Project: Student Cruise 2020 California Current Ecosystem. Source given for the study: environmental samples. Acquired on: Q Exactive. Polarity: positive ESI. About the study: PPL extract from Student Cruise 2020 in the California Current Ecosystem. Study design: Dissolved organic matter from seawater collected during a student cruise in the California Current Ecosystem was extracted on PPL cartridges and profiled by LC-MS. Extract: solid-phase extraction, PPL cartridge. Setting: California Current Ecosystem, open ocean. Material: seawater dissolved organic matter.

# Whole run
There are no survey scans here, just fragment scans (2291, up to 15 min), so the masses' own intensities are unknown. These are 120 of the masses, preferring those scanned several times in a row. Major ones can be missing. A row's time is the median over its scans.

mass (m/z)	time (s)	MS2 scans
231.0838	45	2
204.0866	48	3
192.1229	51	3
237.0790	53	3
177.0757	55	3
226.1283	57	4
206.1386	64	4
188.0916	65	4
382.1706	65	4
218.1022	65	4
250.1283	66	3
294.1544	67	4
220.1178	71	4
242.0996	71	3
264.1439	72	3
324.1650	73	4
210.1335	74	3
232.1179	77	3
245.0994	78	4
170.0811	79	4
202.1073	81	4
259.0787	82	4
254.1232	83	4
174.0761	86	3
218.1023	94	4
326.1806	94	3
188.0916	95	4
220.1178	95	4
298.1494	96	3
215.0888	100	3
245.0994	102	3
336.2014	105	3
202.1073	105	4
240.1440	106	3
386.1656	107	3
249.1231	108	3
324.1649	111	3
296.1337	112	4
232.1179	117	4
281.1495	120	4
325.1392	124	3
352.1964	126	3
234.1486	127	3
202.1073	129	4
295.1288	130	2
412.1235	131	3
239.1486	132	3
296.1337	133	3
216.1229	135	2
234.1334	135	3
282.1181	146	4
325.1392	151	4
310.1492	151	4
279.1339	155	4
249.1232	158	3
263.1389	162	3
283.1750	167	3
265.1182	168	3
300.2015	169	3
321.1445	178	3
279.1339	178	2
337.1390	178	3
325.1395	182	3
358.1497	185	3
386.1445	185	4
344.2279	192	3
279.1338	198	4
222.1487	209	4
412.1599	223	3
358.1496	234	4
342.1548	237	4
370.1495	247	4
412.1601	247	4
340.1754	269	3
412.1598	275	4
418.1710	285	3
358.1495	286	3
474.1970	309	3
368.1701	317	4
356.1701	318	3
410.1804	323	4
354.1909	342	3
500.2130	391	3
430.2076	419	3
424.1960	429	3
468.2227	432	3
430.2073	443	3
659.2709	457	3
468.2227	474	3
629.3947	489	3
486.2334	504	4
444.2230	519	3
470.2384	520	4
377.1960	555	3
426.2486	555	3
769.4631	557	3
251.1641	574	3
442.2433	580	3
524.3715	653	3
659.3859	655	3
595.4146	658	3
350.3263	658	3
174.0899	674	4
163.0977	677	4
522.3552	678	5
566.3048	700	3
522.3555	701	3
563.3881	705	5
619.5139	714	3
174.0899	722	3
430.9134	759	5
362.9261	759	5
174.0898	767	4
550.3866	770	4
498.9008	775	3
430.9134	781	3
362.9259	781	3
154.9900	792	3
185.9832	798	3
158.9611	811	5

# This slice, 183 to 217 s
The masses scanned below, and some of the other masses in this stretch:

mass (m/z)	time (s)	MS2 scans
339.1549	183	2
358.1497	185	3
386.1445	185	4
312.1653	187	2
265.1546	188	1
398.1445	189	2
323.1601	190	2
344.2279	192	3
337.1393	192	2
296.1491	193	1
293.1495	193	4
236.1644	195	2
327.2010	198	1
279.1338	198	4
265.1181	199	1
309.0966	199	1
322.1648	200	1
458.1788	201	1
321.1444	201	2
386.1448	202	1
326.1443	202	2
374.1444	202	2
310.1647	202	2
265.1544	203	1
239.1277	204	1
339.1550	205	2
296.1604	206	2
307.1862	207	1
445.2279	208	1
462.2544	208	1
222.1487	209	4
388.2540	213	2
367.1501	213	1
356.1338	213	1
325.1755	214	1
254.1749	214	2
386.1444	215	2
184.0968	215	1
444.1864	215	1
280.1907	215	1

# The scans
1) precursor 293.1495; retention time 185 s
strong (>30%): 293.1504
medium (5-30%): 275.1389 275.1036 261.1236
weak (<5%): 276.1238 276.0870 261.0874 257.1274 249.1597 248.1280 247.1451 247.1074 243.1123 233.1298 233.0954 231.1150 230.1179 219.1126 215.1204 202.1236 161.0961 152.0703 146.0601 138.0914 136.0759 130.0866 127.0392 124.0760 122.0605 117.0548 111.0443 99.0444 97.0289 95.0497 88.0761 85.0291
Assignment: Ion formula C15H21N2O4+; adduct and structure open.
Assigned peaks:
m/z 85.0291 C4H5O2+
m/z 88.0761 C4H10NO+
m/z 95.0497 C6H7O+
m/z 97.0289 C5H5O2+
m/z 99.0444 C5H7O2+
m/z 111.0443 C6H7O2+
m/z 117.0548 C5H9O3+
m/z 122.0605 C7H8NO+
m/z 124.0760 C7H10NO+
m/z 127.0392 C6H7O3+
m/z 130.0866 C6H12NO2+
m/z 136.0759 C8H10NO+
m/z 138.0914 C8H12NO+
m/z 146.0601 C9H8NO+
m/z 152.0703 C8H10NO2+
m/z 161.0961 C11H13O+
m/z 202.1236 C13H16NO+ loss of C2H5NO3
m/z 219.1126 C12H15N2O2+ loss of C3H6O2
m/z 230.1179 C14H16NO2+ loss of CH5NO2
m/z 233.1298 C13H17N2O2+ loss of C2H4O2
m/z 247.1451 C14H19N2O2+ loss of CH2O2
m/z 248.1280 C14H18NO3+ loss of CH3NO
m/z 249.1597 C14H21N2O2+ loss of CO2
m/z 261.1236 C14H17N2O3+ loss of CH4O
m/z 275.1389 C15H19N2O3+ loss of H2O
m/z 276.1238 C15H18NO4+ loss of NH3
m/z 293.1504 precursor

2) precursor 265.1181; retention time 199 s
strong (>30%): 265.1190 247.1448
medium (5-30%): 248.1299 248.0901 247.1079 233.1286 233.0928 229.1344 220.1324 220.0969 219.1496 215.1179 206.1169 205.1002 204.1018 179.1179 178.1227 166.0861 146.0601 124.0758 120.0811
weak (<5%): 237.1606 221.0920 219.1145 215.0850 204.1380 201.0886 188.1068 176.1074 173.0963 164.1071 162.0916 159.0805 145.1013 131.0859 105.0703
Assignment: Ion formula C13H17N2O4+; adduct and structure open.

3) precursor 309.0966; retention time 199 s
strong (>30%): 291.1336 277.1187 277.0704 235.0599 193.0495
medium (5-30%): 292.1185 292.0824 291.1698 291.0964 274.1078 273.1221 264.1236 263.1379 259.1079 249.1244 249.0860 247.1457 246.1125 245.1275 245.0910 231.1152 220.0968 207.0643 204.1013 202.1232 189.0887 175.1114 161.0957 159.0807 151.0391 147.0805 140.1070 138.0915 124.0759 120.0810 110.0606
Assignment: Tentative composition C15H17O7+. The call may need more than this one scan.

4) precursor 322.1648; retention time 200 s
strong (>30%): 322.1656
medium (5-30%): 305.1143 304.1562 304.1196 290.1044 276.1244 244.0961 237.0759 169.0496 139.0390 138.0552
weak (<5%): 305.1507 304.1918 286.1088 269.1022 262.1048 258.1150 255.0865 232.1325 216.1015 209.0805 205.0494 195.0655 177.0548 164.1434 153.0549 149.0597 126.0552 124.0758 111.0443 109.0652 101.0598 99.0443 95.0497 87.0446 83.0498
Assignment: Tentative composition C17H24NO5+.
Assigned peaks:
m/z 83.0498 C5H7O+
m/z 87.0446 C4H7O2+
m/z 95.0497 C6H7O+
m/z 99.0443 C5H7O2+
m/z 101.0598 C5H9O2+
m/z 109.0652 C7H9O+
m/z 111.0443 C6H7O2+
m/z 124.0758 C7H10NO+
m/z 126.0552 C6H8NO2+
m/z 138.0552 C7H8NO2+
m/z 139.0390 C7H7O3+
m/z 149.0597 C9H9O2+
m/z 153.0549 C8H9O3+
m/z 164.1434 C11H18N+
m/z 169.0496 C8H9O4+
m/z 177.0548 C10H9O3+
m/z 195.0655 C10H11O4+
m/z 205.0494 C11H9O4+
m/z 209.0805 C11H13O4+
m/z 237.0759 C12H13O5+ loss of C5H11N
m/z 276.1244 C15H18NO4+ loss of C2H6O
m/z 304.1562 C17H22NO4+ loss of H2O
m/z 322.1656 precursor

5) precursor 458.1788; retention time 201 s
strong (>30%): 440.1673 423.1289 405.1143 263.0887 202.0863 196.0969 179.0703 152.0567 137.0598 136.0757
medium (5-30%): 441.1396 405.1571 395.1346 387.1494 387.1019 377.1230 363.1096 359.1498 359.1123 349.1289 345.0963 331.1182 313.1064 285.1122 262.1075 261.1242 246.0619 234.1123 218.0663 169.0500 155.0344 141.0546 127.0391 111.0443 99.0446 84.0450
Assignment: C20H24N7O6+; most likely C20H23N7O6 as [M+H]+. No structure assigned.
Assigned peaks:
m/z 84.0450 C4H6NO+
m/z 99.0446 C5H7O2+
m/z 111.0443 C6H7O2+
m/z 127.0391 C6H7O3+
m/z 136.0757 C8H10NO+
m/z 137.0598 C8H9O2+
m/z 141.0546 C7H9O3+
m/z 155.0344 C7H7O4+
m/z 169.0500 C8H9O4+
m/z 179.0703 C10H11O3+
m/z 196.0969 C10H14NO3+
m/z 202.0863 C12H12NO2+
m/z 218.0663 C8H12NO6+
m/z 234.1123 C13H16NO3+
m/z 261.1242 C14H17N2O3+
m/z 262.1075 C14H16NO4+
m/z 263.0887 C10H11N6O3+
m/z 313.1064 C16H15N3O4+•
m/z 359.1123 C17H17N3O6+•
m/z 363.1096 C19H15N4O4+
m/z 377.1230 C18H15N7O3+•
m/z 395.1346 C18H17N7O4+•

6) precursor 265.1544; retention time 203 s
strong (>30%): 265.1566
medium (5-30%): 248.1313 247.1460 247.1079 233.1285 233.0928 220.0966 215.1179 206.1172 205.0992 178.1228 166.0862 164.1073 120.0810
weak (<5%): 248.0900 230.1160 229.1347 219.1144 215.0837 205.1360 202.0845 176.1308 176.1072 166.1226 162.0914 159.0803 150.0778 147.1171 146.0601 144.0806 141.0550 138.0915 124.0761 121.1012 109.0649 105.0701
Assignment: C14H21N2O3+; most likely C14H20N2O3 as [M+H]+. No structure assigned.
Assigned peaks:
m/z 105.0701 C8H9+
m/z 109.0649 C7H9O+
m/z 120.0810 C8H10N+
m/z 121.1012 C9H13+
m/z 124.0761 C7H10NO+
m/z 138.0915 C8H12NO+
m/z 141.0550 C7H9O3+
m/z 144.0806 C10H10N+
m/z 146.0601 C9H8NO+
m/z 147.1171 C11H15+
m/z 159.0803 C11H11O+
m/z 162.0914 C10H12NO+
m/z 164.1073 C10H14NO+
m/z 166.0862 C9H12NO2+ loss of C5H9NO
m/z 166.1226 C10H16NO+ loss of C4H5NO2
m/z 176.1072 C11H14NO+ loss of C3H7NO2
m/z 176.1308 C11H16N2+•
m/z 178.1228 C11H16NO+ loss of C3H5NO2
m/z 206.1172 C12H16NO2+ loss of C2H5NO
m/z 215.1179 C13H15N2O+
m/z 219.1144 C12H15N2O2+ loss of C2H6O
m/z 220.0966 C12H14NO3+ loss of C2H7N
m/z 229.1347 C14H17N2O+ loss of 2 H2O
m/z 233.1285 C13H17N2O2+ loss of CH4O
m/z 265.1566 precursor

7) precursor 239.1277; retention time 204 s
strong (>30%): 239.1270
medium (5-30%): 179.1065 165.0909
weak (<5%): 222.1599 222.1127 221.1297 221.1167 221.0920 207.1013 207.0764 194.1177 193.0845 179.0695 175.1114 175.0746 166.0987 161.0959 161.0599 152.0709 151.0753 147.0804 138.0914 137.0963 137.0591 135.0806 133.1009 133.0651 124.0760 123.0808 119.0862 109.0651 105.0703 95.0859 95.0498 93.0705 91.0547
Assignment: Losses from the precursor: C2H4O2 to 179.1065. By mass alone: 147.0804 C10H11O+, 137.0963 C9H13O+, 135.0806 C9H11O+, 123.0808 C8H11O+, 119.0862 C9H11+, 109.0651 C7H9O+, 105.0703 C8H9+, 95.0859 C7H11+, 95.0498 C6H7O+, 93.0705 C7H9+, 91.0547 C7H7+.

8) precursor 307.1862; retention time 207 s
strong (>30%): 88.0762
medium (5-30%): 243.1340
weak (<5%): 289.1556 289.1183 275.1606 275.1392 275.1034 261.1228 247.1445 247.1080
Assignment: Tentative composition C13H27N2O6+. This ion alone may not settle the call.
Assigned peaks:
m/z 88.0762 C4H10NO+
m/z 243.1340 C11H19N2O4+
m/z 275.1606 C12H23N2O5+ loss of CH4O

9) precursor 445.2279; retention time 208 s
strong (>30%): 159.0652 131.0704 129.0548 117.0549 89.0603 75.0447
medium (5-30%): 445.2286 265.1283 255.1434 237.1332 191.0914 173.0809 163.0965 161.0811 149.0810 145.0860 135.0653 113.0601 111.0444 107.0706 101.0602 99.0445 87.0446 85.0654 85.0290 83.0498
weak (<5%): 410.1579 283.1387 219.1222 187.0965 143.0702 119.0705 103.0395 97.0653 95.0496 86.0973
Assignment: C18H37O12+; most likely C18H36O12 as [M+H]+. No structure assigned.
Assigned peaks:
m/z 75.0447 C3H7O2+
m/z 83.0498 C5H7O+
m/z 85.0290 C4H5O2+
m/z 85.0654 C5H9O+
m/z 87.0446 C4H7O2+
m/z 89.0603 C4H9O2+
m/z 95.0496 C6H7O+
m/z 97.0653 C6H9O+
m/z 99.0445 C5H7O2+
m/z 101.0602 C5H9O2+
m/z 107.0706 C4H11O3+
m/z 111.0444 C6H7O2+
m/z 113.0601 C6H9O2+
m/z 117.0549 C5H9O3+
m/z 129.0548 C6H9O3+
m/z 131.0704 C6H11O3+
m/z 135.0653 C5H11O4+
m/z 145.0860 C7H13O3+
m/z 149.0810 C6H13O4+
m/z 159.0652 C7H11O4+
m/z 161.0811 C7H13O4+
m/z 163.0965 C7H15O4+
m/z 173.0809 C8H13O4+
m/z 187.0965 C9H15O4+
m/z 191.0914 C8H15O5+
m/z 237.1332 C10H21O6+
m/z 265.1283 C11H21O7+
m/z 283.1387 C11H23O8+
m/z 445.2286 precursor

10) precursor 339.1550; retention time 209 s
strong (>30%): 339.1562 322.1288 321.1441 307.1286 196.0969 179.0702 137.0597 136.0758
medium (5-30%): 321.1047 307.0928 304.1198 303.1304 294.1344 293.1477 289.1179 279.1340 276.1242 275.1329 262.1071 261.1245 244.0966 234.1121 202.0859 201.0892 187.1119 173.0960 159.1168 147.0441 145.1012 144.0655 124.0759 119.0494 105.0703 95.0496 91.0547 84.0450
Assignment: [M+H]+ of C16H22N2O6; a weak lead is COC(=O)C(N)CCC(=O)NC(Cc1ccc(O)cc1)C(=O)OC or something close to it.
Structure candidates for C16H22N2O6 [M+H]+, most likely first:
COC(=O)C(N)CCC(=O)NC(Cc1ccc(O)cc1)C(=O)OC, p=27%
something else, p=73%
Assigned peaks:
m/z 84.0450 C4H6NO+
m/z 91.0547 C7H7+
m/z 95.0496 C6H7O+
m/z 105.0703 C8H9+
m/z 119.0494 C8H7O+
m/z 124.0759 C7H10NO+
m/z 136.0758 C8H10NO+
m/z 137.0597 C8H9O2+
m/z 144.0655 C6H10NO3+
m/z 145.1012 C11H13+
m/z 147.0441 C9H7O2+
m/z 159.1168 C12H15+
m/z 173.0960 C12H13O+
m/z 179.0702 C10H11O3+
m/z 187.1119 C13H15O+
m/z 196.0969 C10H14NO3+
m/z 202.0859 C12H12NO2+
m/z 244.0966 C14H14NO3+
m/z 261.1245 C14H17N2O3+ loss of C2H6O3
m/z 276.1242 C15H18NO4+ loss of CH5NO2
m/z 279.1340 C14H19N2O4+ loss of C2H4O2
m/z 294.1344 C15H20NO5+ loss of CH3NO
m/z 304.1198 C16H18NO5+ loss of H2O + NH3
m/z 322.1288 C16H20NO6+ loss of NH3
m/z 339.1562 precursor

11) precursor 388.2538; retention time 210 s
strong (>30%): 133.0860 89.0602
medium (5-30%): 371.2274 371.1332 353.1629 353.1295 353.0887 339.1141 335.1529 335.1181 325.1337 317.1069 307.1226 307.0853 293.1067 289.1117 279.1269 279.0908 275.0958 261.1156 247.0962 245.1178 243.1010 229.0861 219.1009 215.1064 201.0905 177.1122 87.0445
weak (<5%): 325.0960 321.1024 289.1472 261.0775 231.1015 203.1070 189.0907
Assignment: [M+NH4]+ of C16H34O9; best candidate, uncertain: Octaethylene glycol, OCCOCCOCCOCCOCCOCCOCCOCCO.
Structure candidates for C16H34O9 [M+NH4]+, most likely first:
Octaethylene glycol, OCCOCCOCCOCCOCCOCCOCCOCCO, p=60%
something else, p=40%
Assigned peaks:
m/z 87.0445 C4H7O2+
m/z 89.0602 C4H9O2+
m/z 133.0860 C6H13O3+
m/z 177.1122 C8H17O4+
m/z 189.0907 C12H13O2+
m/z 203.1070 C13H15O2+
m/z 371.2274 C16H35O9+ loss of NH3

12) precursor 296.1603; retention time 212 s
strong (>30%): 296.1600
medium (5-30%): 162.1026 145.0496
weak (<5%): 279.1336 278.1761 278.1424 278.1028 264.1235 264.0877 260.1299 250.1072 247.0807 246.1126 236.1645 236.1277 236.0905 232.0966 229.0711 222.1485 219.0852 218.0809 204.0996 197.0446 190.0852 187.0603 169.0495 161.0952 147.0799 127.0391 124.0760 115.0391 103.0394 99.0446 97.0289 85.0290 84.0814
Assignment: Formula candidates: C14H22N3O4+ 0.89. Top candidate: [M+H]+ of C14H21N3O4. If C14H22N3O4+: fragments: 250.1072 C13H16NO4+, 232.0966 C13H14NO3+, 222.1485 C13H20NO2+, 218.0809 C12H12NO3+, 169.0495 C8H9O4+, 162.1026 C9H12N3+, 145.0496 C6H9O4+, 127.0391 C6H7O3+, 115.0391 C5H7O3+, 103.0394 C4H7O3+, 99.0446 C5H7O2+, 97.0289 C5H5O2+, 85.0290 C4H5O2+, 84.0814 C5H10N+.

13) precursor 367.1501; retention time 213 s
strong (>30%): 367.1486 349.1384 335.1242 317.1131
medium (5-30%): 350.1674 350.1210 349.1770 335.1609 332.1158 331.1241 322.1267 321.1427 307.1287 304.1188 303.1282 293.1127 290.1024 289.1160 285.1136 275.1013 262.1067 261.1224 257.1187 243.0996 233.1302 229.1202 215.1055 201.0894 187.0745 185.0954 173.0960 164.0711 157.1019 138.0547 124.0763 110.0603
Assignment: Ion formula C17H23N2O7+; adduct and structure open. A better scan would help confirm this.

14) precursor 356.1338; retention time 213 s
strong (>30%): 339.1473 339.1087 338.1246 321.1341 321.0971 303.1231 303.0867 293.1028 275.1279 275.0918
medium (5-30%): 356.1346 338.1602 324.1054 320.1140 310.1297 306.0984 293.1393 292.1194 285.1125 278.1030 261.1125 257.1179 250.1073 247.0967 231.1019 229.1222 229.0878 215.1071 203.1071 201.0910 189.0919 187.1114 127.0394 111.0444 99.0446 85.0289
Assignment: Ion formula C16H22NO8+; adduct and structure open.
Assigned peaks:
m/z 85.0289 C4H5O2+
m/z 99.0446 C5H7O2+
m/z 111.0444 C6H7O2+
m/z 127.0394 C6H7O3+
m/z 187.1114 C13H15O+
m/z 189.0919 C12H13O2+
m/z 201.0910 C13H13O2+
m/z 203.1071 C13H15O2+
m/z 215.1071 C14H15O2+
m/z 229.1222 C15H17O2+
m/z 231.1019 C14H15O3+
m/z 247.0967 C14H15O4+
m/z 250.1073 C13H16NO4+
m/z 261.1125 C15H17O4+ loss of CH5NO4
m/z 275.0918 C15H15O5+
m/z 278.1030 C14H16NO5+ loss of C2H6O3
m/z 292.1194 C15H18NO5+ loss of CH2O2 + H2O
m/z 293.1028 C15H17O6+ loss of CH5NO2
m/z 303.0867 C16H15O6+ loss of 2 H2O + NH3
m/z 306.0984 C15H16NO6+
m/z 310.1297 C15H20NO6+ loss of CH2O2
m/z 320.1140 C16H18NO6+ loss of 2 H2O
m/z 321.0971 C16H17O7+ loss of H2O + NH3
m/z 338.1246 C16H20NO7+ loss of H2O
m/z 339.1087 C16H19O8+ loss of NH3
m/z 356.1346 precursor

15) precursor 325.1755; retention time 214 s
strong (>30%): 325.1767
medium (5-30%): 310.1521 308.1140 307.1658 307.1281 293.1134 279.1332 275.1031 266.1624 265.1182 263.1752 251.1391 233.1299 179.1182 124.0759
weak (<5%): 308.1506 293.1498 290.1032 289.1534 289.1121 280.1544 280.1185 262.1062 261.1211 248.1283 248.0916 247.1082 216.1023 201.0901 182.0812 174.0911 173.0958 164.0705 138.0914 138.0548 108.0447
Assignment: Reads as calcium adduct ion (CaC10H29N4O5+).

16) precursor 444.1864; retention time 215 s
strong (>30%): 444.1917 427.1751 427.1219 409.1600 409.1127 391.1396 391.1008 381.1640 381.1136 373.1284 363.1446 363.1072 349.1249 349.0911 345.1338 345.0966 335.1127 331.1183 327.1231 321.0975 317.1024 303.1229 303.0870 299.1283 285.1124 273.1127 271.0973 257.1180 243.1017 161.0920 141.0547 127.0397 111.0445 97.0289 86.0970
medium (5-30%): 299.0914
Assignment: Ion formula C20H30NO10+; adduct and structure open.
Assigned peaks:
m/z 97.0289 C5H5O2+
m/z 111.0445 C6H7O2+
m/z 127.0397 C6H7O3+
m/z 141.0547 C7H9O3+
m/z 243.1017 C15H15O3+
m/z 285.1124 C17H17O4+
m/z 299.0914 C17H15O5+
m/z 299.1283 C18H19O4+
m/z 303.1229 C17H19O5+
m/z 317.1024 C17H17O6+
m/z 327.1231 C19H19O5+
m/z 331.1183 C18H19O6+
m/z 335.1127 C17H19O7+
m/z 345.1338 C19H21O6+
m/z 363.1446 C19H23O7+
m/z 373.1284 C20H21O7+
m/z 391.1396 C20H23O8+ loss of 2 H2O + NH3
m/z 444.1917 precursor

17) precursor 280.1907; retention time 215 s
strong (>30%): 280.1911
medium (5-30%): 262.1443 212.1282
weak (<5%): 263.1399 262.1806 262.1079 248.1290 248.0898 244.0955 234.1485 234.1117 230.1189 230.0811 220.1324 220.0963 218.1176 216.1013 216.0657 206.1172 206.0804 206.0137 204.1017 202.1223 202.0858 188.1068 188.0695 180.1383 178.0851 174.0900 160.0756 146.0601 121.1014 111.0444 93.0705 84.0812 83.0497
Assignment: Tentative composition C16H26NO3+.

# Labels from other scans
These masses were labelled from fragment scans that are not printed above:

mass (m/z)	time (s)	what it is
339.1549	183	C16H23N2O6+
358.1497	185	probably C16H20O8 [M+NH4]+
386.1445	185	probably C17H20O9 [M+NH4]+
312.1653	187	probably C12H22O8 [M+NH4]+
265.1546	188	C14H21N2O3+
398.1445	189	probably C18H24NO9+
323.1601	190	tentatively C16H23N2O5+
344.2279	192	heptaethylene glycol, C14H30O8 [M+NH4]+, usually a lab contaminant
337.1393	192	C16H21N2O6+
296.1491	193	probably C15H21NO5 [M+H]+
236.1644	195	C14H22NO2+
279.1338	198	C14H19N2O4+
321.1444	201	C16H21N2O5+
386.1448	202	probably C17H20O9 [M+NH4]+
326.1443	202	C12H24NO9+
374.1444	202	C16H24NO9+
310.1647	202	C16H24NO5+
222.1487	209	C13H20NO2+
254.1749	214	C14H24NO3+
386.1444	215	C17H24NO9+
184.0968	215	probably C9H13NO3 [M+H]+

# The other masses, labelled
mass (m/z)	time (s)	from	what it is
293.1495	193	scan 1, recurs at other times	C15H21N2O4+ (perhaps background, or a peak's tail)
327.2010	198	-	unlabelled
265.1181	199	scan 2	probably C13H17N2O4+
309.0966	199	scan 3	tentatively C15H17O7+
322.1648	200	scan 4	tentatively C17H24NO5+
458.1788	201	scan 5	probably C20H23N7O6 [M+H]+
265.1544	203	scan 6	probably C14H20N2O3 [M+H]+
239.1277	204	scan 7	unlabelled
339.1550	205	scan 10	tentatively COC(=O)C(N)CCC(=O)NC(Cc1ccc(O)cc1)C(=O)OC or an isomer, C16H22N2O6 [M+H]+
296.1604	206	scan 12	unlabelled
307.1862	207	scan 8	tentatively C13H27N2O6+
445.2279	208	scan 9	probably C18H36O12 [M+H]+
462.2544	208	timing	probably [M+NH4]+ of the molecule that gives 445.2279 (C18H36O12)
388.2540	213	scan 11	tentatively Octaethylene glycol, C16H34O9 [M+NH4]+, usually a lab contaminant
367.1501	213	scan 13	probably C17H23N2O7+
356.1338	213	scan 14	C16H22NO8+
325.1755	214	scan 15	probably a calcium adduct ion
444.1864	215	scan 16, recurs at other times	C20H30NO10+ (perhaps background, or a peak's tail)
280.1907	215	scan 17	tentatively C16H26NO3+

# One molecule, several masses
- At 208 s, 2 masses probably come from one molecule, C18H36O12: 445.2279 [M+H]+ and 462.2544 [M+NH4]+.